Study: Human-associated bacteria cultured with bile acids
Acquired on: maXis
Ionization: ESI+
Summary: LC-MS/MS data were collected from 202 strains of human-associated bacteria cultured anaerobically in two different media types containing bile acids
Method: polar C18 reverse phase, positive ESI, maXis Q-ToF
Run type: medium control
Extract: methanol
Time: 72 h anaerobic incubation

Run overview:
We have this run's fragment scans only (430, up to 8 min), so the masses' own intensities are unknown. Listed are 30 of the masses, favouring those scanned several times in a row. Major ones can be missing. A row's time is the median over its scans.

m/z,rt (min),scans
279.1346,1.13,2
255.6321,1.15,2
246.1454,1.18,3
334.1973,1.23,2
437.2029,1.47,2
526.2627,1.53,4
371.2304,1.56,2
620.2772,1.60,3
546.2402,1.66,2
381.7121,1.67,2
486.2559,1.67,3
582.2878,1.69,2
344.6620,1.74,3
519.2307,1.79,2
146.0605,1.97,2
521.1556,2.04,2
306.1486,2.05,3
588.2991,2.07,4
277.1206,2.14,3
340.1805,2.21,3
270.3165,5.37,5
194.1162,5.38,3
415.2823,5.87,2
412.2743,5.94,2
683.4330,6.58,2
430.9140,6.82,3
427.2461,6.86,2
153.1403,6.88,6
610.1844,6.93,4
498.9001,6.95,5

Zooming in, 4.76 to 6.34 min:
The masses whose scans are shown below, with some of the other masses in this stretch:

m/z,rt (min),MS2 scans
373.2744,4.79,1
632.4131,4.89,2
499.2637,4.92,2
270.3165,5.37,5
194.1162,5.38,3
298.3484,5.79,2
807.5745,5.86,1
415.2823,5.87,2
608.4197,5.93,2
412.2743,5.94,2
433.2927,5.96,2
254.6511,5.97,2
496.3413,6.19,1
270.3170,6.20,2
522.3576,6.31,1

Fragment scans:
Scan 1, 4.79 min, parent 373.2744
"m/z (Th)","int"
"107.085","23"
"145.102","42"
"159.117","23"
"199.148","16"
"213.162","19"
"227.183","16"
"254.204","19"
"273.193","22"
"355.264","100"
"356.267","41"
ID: Ion formula C24H37O3+; adduct and structure open.
Annotated peaks:
- m/z 107.085 C8H11+
- m/z 145.102 C11H13+
- m/z 159.117 C12H15+
- m/z 199.148 C15H19+
- m/z 254.204 C19H26+•
- m/z 355.264 C24H35O2+

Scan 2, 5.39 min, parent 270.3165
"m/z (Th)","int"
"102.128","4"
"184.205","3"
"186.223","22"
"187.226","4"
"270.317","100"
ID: Ion formula C18H40N+; adduct and structure open. Likely class: Organonitrogen compounds.
Annotated peaks:
- m/z 102.128 C6H16N+
- m/z 186.223 C12H28N+
- m/z 270.317 C18H40N+ (precursor)

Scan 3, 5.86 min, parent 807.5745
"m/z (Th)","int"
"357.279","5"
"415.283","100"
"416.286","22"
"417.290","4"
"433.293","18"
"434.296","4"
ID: Ion formula C48H80NaO8+; adduct and structure open.
Annotated peaks:
- m/z 415.283 C24H40NaO4+

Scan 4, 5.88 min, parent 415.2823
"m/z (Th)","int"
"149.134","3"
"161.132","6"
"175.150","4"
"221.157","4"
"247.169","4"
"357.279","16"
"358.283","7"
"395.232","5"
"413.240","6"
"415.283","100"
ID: ChenoDeoxyCholic acid, CC(CCC(=O)O)C1CCC2C3C(O)CC4CC(O)CCC4(C)C3CCC12C or a close isomer (C24H40O4, [M+Na]+).
Annotated peaks:
- m/z 149.134 C11H17+
- m/z 175.150 C13H19+
- m/z 247.169 C16H23O2+
- m/z 415.283 C24H40NaO4+ (precursor)

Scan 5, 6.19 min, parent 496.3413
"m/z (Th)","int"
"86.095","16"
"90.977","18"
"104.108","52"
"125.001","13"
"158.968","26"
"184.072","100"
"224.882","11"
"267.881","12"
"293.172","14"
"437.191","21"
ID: Level 3: LPC 16:0 | C24H50NO7P | [M+H]+.
Annotated peaks:
- m/z 104.108 C5H14NO+

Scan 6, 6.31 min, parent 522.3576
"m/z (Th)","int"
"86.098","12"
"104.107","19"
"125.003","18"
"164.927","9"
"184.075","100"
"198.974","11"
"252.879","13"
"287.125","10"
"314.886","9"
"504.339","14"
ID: Level 3: LPC 18:1 | C26H52NO7P | [M+H]+. Double-bond position and branching are not determined.
Annotated peaks:
- m/z 104.107 C5H14NO+
- m/z 184.075 C5H15NO4P+

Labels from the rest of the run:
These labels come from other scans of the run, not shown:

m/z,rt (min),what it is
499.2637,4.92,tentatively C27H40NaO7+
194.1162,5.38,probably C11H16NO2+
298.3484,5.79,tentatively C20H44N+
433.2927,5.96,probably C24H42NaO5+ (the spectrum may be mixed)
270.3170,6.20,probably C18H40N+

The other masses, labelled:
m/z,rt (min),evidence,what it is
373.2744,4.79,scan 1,C24H37O3+
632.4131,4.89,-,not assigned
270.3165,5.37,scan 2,C18H40N+
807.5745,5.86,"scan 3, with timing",probably [2M+Na]+ of the molecule that gives 415.2823 (ChenoDeoxyCholic acid or an isomer)
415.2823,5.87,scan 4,"ChenoDeoxyCholic acid or an isomer, C24H40O4 [M+Na]+"
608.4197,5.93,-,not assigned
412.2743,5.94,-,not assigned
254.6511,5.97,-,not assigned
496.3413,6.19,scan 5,"LPC 16:0, C24H50NO7P [M+H]+"
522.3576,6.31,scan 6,"LPC 18:1, C26H52NO7P [M+H]+"

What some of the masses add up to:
- At 5.87 min, 2 masses probably come from one molecule, ChenoDeoxyCholic acid or an isomer (C24H40O4): 415.2823 [M+Na]+ and 807.5745 [2M+Na]+.